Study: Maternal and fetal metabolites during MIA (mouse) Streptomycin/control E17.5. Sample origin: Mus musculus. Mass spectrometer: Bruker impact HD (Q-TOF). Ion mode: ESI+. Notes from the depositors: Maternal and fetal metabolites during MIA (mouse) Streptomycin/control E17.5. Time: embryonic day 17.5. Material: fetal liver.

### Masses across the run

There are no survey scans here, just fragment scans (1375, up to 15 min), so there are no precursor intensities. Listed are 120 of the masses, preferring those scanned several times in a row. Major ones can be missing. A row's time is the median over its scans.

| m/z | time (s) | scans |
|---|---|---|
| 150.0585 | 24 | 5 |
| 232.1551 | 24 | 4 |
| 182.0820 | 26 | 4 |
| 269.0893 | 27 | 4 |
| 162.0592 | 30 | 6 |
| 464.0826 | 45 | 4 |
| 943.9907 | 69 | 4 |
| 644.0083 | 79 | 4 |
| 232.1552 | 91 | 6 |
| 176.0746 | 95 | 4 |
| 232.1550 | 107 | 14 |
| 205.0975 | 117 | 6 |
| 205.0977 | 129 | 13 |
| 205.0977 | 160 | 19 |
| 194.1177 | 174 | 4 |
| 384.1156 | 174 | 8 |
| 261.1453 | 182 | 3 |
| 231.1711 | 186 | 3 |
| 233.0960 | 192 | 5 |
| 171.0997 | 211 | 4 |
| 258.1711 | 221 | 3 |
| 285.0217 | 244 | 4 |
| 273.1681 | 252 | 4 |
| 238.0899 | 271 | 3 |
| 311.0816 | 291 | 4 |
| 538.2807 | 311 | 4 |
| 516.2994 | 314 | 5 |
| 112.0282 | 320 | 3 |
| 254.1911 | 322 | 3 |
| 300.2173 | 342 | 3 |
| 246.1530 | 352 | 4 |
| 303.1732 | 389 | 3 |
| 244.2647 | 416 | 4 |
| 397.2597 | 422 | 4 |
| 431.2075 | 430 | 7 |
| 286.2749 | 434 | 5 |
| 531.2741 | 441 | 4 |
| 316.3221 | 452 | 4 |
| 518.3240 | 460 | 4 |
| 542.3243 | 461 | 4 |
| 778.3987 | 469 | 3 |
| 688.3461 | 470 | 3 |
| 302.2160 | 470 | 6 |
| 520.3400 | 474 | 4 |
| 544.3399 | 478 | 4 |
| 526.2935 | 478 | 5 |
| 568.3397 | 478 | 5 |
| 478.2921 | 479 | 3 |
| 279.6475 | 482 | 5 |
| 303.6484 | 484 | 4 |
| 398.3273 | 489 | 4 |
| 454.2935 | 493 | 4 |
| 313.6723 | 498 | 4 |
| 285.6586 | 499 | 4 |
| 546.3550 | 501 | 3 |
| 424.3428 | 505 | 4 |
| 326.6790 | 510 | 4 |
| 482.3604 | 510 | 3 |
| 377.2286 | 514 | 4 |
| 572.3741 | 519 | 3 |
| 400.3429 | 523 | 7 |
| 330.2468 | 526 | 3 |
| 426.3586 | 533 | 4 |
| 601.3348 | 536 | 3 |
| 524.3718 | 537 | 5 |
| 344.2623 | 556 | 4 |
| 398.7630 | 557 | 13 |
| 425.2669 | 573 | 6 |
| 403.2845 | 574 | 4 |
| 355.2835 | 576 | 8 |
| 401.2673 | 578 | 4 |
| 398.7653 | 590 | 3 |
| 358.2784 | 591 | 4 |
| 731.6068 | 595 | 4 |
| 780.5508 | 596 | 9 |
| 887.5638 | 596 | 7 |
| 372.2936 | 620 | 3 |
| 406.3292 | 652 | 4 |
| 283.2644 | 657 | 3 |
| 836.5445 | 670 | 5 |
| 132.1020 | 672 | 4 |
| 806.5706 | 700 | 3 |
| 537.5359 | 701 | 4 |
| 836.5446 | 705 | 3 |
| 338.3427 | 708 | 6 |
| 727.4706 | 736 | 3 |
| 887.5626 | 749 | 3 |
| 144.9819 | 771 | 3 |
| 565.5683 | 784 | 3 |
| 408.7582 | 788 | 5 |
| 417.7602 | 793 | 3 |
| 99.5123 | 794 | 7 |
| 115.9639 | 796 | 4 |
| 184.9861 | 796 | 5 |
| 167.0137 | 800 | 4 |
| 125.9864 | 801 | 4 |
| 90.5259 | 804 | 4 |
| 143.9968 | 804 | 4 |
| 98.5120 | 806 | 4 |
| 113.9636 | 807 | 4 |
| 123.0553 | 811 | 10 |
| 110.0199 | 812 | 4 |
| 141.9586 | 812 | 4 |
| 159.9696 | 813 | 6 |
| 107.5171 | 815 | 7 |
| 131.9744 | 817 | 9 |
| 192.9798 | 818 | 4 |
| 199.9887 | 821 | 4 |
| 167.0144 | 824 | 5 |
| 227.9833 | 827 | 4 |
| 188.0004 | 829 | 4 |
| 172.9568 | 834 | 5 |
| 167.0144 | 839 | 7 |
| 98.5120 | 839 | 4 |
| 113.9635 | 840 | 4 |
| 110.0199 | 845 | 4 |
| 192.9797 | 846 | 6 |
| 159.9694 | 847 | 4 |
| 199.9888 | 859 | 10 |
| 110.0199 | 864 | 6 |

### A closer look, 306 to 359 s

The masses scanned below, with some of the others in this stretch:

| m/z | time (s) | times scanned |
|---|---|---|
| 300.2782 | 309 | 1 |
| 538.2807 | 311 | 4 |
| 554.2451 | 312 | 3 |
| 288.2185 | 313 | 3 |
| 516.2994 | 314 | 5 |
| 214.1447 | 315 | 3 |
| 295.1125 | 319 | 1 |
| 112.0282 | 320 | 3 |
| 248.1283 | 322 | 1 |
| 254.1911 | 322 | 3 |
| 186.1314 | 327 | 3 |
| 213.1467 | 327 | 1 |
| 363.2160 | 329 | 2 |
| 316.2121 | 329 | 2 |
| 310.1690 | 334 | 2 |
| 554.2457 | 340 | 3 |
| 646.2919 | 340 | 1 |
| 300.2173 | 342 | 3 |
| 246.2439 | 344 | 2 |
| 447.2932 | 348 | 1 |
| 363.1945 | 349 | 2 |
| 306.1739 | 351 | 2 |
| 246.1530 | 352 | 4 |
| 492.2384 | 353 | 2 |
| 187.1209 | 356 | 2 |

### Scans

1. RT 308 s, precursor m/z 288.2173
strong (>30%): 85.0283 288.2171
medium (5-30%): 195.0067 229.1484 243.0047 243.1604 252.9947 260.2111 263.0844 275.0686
Composition C15H30NO4+; not identified further.

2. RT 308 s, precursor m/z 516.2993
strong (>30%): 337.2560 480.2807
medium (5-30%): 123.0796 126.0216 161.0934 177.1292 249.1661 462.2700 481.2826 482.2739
[M+H]+ of C26H45NO7S; a weak lead is taurohyocholic acid, CC(CCC(=O)NCCS(=O)(=O)O)C1CCC2C3C(O)C(O)C4CC(O)CCC4(C)C3CCC12C or something close to it. (p = 0.55). Likely class: Steroids and steroid derivatives.
Candidates for C26H45NO7S [M+H]+, with the chance of each: taurohyocholic acid, CC(CCC(=O)NCCS(=O)(=O)O)C1CCC2C3C(O)C(O)C4CC(O)CCC4(C)C3CCC12C, p=24% | CC(CCC(=O)NCCS(=O)(=O)O)C1CCC2C3(O)CCC4CC(O)CCC4(C)C3CC(O)C12C, p=7% | CC(CCC(=O)NCCS(=O)(=O)O)C1CCC2(O)C3C(O)CC4CC(O)CCC4(C)C3CCC12C, p=4% | not listed, p=65%
Annotated peaks: 123.0796 C8H11O+ | 126.0216 C2H8NO3S+ | 177.1292 C9H21OS+ | 249.1661 C16H25S+ | 462.2700 C26H40NO4S+ (loss of 3 H2O) | 480.2807 C26H42NO5S+ (loss of 2 H2O)

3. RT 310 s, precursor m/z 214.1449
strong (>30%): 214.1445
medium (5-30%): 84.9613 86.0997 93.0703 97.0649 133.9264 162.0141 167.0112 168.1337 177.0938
Composition C11H20NO3+; not identified further. A better scan would help confirm this.

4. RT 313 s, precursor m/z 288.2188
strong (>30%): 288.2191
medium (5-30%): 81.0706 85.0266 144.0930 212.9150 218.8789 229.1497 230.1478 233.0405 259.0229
Ion formula probably C15H30NO4+. A better scan would help confirm this.

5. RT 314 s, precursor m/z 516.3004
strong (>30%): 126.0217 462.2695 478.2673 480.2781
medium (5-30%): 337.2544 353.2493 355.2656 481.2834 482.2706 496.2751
Likely taurohyocholic acid, CC(CCC(=O)NCCS(=O)(=O)O)C1CCC2C3C(O)C(O)C4CC(O)CCC4(C)C3CCC12C or a close isomer (C26H45NO7S, [M+H]+). (p = 0.77). Likely class: Steroids and steroid derivatives.
Candidates for C26H45NO7S [M+H]+, with the chance of each: taurohyocholic acid, CC(CCC(=O)NCCS(=O)(=O)O)C1CCC2C3C(O)C(O)C4CC(O)CCC4(C)C3CCC12C, p=18% | CC(CCC(=O)NCCS(=O)(=O)O)C1CCC2C3CC(O)C4CC(O)CCC4(C)C3CC(O)C12C, p=5% | CC(CCC(=O)NCCS(=O)(=O)O)C1CCC2C3(O)CCC4CC(O)CCC4(C)C3CC(O)C12C, p=3% | not listed, p=74%
Annotated peaks: 126.0217 C2H8NO3S+ | 462.2695 C26H40NO4S+ (loss of 3 H2O) | 480.2781 C26H42NO5S+ (loss of 2 H2O)

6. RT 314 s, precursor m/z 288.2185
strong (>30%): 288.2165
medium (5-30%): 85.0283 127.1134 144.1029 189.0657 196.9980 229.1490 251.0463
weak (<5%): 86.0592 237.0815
Ion formula probably C15H30NO4+.

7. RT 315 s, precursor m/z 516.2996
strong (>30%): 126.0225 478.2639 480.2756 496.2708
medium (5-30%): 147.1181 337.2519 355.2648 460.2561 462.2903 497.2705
Composition C26H46NO7S+; not identified further. (p = 1.00). Likely class: Steroids and steroid derivatives.
Annotated peaks: 126.0225 C2H8NO3S+ | 337.2519 C24H33O+ | 462.2903 C23H44NO6S+ (loss of C3H2O) | 480.2756 C26H42NO5S+ (loss of 2 H2O)

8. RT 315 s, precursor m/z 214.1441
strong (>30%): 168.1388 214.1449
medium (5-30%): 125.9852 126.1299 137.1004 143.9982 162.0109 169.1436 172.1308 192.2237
Ion formula probably C11H20NO3+.

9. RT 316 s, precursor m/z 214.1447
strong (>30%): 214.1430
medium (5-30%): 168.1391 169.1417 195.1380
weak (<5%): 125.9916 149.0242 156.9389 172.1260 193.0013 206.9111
Ion formula probably C11H20NO3+.

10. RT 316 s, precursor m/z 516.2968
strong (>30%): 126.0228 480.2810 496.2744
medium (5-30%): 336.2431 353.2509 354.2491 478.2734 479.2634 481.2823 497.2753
Ion C26H46NO7S+, likely [M+H]+ of C26H45NO7S; structure open. A better scan would help confirm this. (p = 0.82).
Candidates for C26H45NO7S [M+H]+, with the chance of each: CC(CCC(=O)NCCS(=O)(=O)O)C1CCC2C3(O)CCC4CC(O)CCC4(C)C3CC(O)C12C, p=7% | Taurocholic acid, CC(CCC(=O)NCCS(=O)(=O)O)C1CCC2C3C(O)CC4CC(O)CCC4(C)C3CC(O)C12C, p=3% | not listed, p=90%
Annotated peaks: 126.0228 C2H8NO3S+ | 354.2491 C16H36NO7+ (loss of C10H10S) | 480.2810 C26H42NO5S+ (loss of 2 H2O)

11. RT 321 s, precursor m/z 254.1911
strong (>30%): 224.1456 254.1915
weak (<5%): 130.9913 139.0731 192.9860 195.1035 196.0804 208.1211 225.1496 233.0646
Ion formula probably C18H24N+.

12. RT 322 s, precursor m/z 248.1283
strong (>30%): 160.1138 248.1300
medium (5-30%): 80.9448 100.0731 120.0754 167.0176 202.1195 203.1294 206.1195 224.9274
Ion C14H18NO3+, likely [M+H]+ of C14H17NO3; structure open.

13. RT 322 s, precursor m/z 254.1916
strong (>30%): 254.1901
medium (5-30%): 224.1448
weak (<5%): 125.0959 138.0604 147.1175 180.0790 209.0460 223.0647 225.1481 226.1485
Ion formula probably C18H24N+.

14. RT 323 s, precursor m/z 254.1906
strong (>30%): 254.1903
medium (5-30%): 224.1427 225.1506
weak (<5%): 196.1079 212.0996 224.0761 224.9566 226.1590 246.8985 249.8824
Ion formula probably C18H24N+.

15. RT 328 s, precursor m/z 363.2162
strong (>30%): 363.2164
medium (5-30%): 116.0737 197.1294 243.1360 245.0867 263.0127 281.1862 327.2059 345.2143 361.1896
Ion formula probably C21H31O5+. Much of the strong signal is not assigned to this ion.

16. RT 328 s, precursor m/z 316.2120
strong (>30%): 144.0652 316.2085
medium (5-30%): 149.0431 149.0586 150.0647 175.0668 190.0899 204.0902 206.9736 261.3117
By mass alone: 144.0652 C6H10NO3+. Candidate ion formulas, none certain: C16H30NO5+ 0.17.

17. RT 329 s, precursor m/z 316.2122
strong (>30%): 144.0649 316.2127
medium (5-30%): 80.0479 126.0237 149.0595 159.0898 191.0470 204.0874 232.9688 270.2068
Ion formula probably C16H30NO5+. (p = 0.65).
Candidates for C16H29NO5 [M+H]+, with the chance of each: COC(=O)CCC(=O)OCCN1C(C)(C)CC(O)CC1(C)C, p=31% | 4-(decanoylamino)-5-methoxy-5-oxopentanoic acid, CCCCCCCCCC(=O)NC(CCC(=O)O)C(=O)OC, p=6% | not listed, p=63%
Annotated peaks: 144.0649 C6H10NO3+ (loss of C10H20O2) | 149.0595 C9H9O2+ | 204.0874 C8H14NO5+ (loss of C8H16) | 270.2068 C15H28NO3+ (loss of CH2O2) | 316.2127 C16H30NO5+ (precursor)

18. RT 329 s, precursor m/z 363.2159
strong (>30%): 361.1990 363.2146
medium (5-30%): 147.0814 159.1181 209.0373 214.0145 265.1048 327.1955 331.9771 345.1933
Ion formula probably C21H31O5+.

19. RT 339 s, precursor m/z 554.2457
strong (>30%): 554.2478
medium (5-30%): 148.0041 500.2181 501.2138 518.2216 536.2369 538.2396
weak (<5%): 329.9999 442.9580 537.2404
Neutral losses: H2O to 536.2369, 2 H2O to 518.2216.

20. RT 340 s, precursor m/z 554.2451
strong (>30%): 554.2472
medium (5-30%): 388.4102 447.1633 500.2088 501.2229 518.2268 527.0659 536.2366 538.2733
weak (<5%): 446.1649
Neutral losses: H2O to 536.2366. Candidate ion formulas, none certain: C23H40NO14+ 0.54. The first would be C23H39NO14 as [M+H]+. If C23H40NO14+: fragment formulas: 536.2366 C23H38NO13+, 518.2268 C23H36NO12+.

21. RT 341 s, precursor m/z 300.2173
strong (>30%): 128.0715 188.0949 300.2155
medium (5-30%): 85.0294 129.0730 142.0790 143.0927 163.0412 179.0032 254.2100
Ion formula probably C16H30NO4+. (p = 0.80).
Candidates for C16H29NO4 [M+H]+, with the chance of each: 4-octan-3-yloxy-4-oxo-3-pyrrolidin-1-ylbutanoic acid, CCCCCC(CC)OC(=O)C(CC(=O)O)N1CCCC1, p=8% | 4-(2-ethylhexoxy)-4-oxo-2-pyrrolidin-1-ylbutanoic acid, CCCCC(CC)COC(=O)CC(C(=O)O)N1CCCC1, p=6% | not listed, p=86%
Annotated peaks: 85.0294 C4H5O2+ | 128.0715 C6H10NO2+ (loss of C10H20O2) | 254.2100 C15H28NO2+ (loss of CH2O2) | 300.2155 C16H30NO4+ (precursor)

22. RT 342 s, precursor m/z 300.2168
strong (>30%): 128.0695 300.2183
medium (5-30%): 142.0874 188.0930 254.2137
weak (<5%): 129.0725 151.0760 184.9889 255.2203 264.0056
Ion formula probably C16H30NO4+. A better scan would help confirm this. (p = 0.81).
Annotated peaks: 128.0695 C6H10NO2+ (loss of C10H20O2) | 142.0874 C7H12NO2+ (loss of C9H18O2) | 151.0760 C9H11O2+ | 188.0930 C8H14NO4+ (loss of C8H16) | 300.2183 C16H30NO4+ (precursor)

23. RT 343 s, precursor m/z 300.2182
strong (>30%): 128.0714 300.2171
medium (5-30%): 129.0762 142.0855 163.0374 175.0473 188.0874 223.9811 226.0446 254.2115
Ion C16H30NO4+, likely [M+H]+ of C16H29NO4; structure open.

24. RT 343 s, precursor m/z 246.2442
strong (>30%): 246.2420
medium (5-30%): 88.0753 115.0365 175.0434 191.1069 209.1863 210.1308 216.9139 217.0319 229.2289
Composition C14H32NO2+; not identified further. A better scan would help confirm this.

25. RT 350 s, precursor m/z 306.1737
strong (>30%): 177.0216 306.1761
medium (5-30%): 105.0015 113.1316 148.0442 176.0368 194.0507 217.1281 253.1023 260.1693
Ion C14H28NO4S+, likely [M+H]+ of C14H27NO4S; structure open. (p = 0.81). Likely class: Carboxylic acids and derivatives.
Annotated peaks: 105.0015 C3H5O2S+ | 113.1316 C8H17+ (loss of C6H11NO4S) | 176.0368 C6H10NO3S+ (loss of C8H18O) | 177.0216 C6H9O4S+ (loss of C8H19N) | 260.1693 C13H26NO2S+ (loss of CH2O2) | 306.1761 C14H28NO4S+ (precursor)

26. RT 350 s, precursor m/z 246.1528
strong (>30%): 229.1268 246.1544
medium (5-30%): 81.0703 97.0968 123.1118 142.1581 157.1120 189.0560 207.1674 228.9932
Ion formula probably C12H24NO2S+. A better scan would help confirm this.

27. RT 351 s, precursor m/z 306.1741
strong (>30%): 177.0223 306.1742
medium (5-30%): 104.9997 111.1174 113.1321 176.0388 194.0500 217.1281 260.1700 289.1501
Ion C14H28NO4S+, likely [M+H]+ of C14H27NO4S; structure open. A better scan would help confirm this. (p = 0.76).
Annotated peaks: 104.9997 C3H5O2S+ | 111.1174 C8H15+ (loss of C6H13NO4S) | 113.1321 C8H17+ (loss of C6H11NO4S) | 176.0388 C6H10NO3S+ (loss of C8H18O) | 177.0223 C6H9O4S+ (loss of C8H19N) | 260.1700 C13H26NO2S+ (loss of CH2O2) | 306.1742 C14H28NO4S+ (precursor)

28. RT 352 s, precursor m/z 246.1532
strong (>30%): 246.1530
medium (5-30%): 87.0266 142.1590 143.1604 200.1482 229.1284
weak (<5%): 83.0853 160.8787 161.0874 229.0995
Ion formula probably C12H24NO2S+. A better scan would help confirm this.

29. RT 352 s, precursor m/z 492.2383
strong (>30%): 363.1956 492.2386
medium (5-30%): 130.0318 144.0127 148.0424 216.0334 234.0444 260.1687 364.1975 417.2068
Ion C21H38N3O8S+, likely [M+H]+ of C21H37N3O8S; structure open. (p = 0.95). Likely class: Carboxylic acids and derivatives.
Annotated peaks: 130.0318 C5H8NOS+ | 148.0424 C5H10NO2S+ | 216.0334 C8H10NO4S+ | 234.0444 C8H12NO5S+ | 260.1687 C13H26NO2S+ | 363.1956 C16H31N2O5S+ (loss of C5H7NO3) | 417.2068 C19H33N2O6S+ (loss of C2H5NO2) | 492.2386 C21H38N3O8S+ (precursor)

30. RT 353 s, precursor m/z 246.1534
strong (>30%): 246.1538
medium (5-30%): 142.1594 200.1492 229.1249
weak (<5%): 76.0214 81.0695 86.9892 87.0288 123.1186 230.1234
Ion formula probably C12H24NO2S+. A better scan would help confirm this. (p = 0.70).
Annotated peaks: 76.0214 C2H6NS+ (loss of C10H18O2) | 81.0695 C6H9+ (loss of C6H15NO2S) | 86.9892 C3H3OS+ (loss of C9H21NO) | 142.1594 C9H20N+ (loss of C3H4O2S) | 229.1249 C12H21O2S+ (loss of NH3) | 246.1538 C12H24NO2S+ (precursor)

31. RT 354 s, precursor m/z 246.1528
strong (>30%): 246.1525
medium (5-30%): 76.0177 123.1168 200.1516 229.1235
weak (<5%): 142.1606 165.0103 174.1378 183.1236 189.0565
Ion formula probably C12H24NO2S+. A better scan would help confirm this.

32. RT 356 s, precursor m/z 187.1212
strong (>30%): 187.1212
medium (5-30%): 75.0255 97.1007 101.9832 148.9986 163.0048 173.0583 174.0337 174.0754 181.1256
Ion formula probably C10H16N2Na+. This ion alone may not settle the call.

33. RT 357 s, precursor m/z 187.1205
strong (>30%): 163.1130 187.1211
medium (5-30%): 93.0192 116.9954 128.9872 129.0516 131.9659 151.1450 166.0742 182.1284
Ion formula probably C10H16N2Na+. This ion alone may not settle the call.

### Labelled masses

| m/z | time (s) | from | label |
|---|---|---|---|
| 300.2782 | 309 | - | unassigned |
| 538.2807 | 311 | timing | probably [M+Na]+ of the molecule that gives 516.2994 (likely taurohyocholic acid or an isomer) |
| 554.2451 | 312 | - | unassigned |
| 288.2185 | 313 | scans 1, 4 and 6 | probably C15H30NO4+ |
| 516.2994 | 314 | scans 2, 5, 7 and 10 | likely taurohyocholic acid or an isomer, C26H45NO7S [M+H]+ |
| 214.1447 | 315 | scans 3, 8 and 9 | probably C11H20NO3+ |
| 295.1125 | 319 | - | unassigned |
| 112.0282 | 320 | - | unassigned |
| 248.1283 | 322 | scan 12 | probably C14H17NO3 [M+H]+ |
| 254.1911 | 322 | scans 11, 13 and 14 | tentatively C18H24N+ |
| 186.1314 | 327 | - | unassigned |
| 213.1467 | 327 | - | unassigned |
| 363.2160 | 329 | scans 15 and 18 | tentatively C21H31O5+ (the spectrum may be mixed) |
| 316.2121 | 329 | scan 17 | tentatively C16H30NO5+ |
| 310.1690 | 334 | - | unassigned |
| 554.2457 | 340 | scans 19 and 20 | unassigned |
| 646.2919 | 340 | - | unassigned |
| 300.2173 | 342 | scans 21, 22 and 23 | probably C16H29NO4 [M+H]+ |
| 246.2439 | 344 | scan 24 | probably C14H32NO2+ |
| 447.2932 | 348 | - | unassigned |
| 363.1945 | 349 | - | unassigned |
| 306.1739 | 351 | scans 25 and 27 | probably C14H27NO4S [M+H]+ |
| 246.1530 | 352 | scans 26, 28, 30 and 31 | tentatively C12H24NO2S+ |
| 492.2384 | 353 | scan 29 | probably C21H37N3O8S [M+H]+ |
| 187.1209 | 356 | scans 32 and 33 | tentatively C10H16N2Na+ |

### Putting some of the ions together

- At 314 s, 2 masses probably come from one molecule, likely taurohyocholic acid or an isomer (C26H45NO7S): 516.2994 [M+H]+ and 538.2807 [M+Na]+.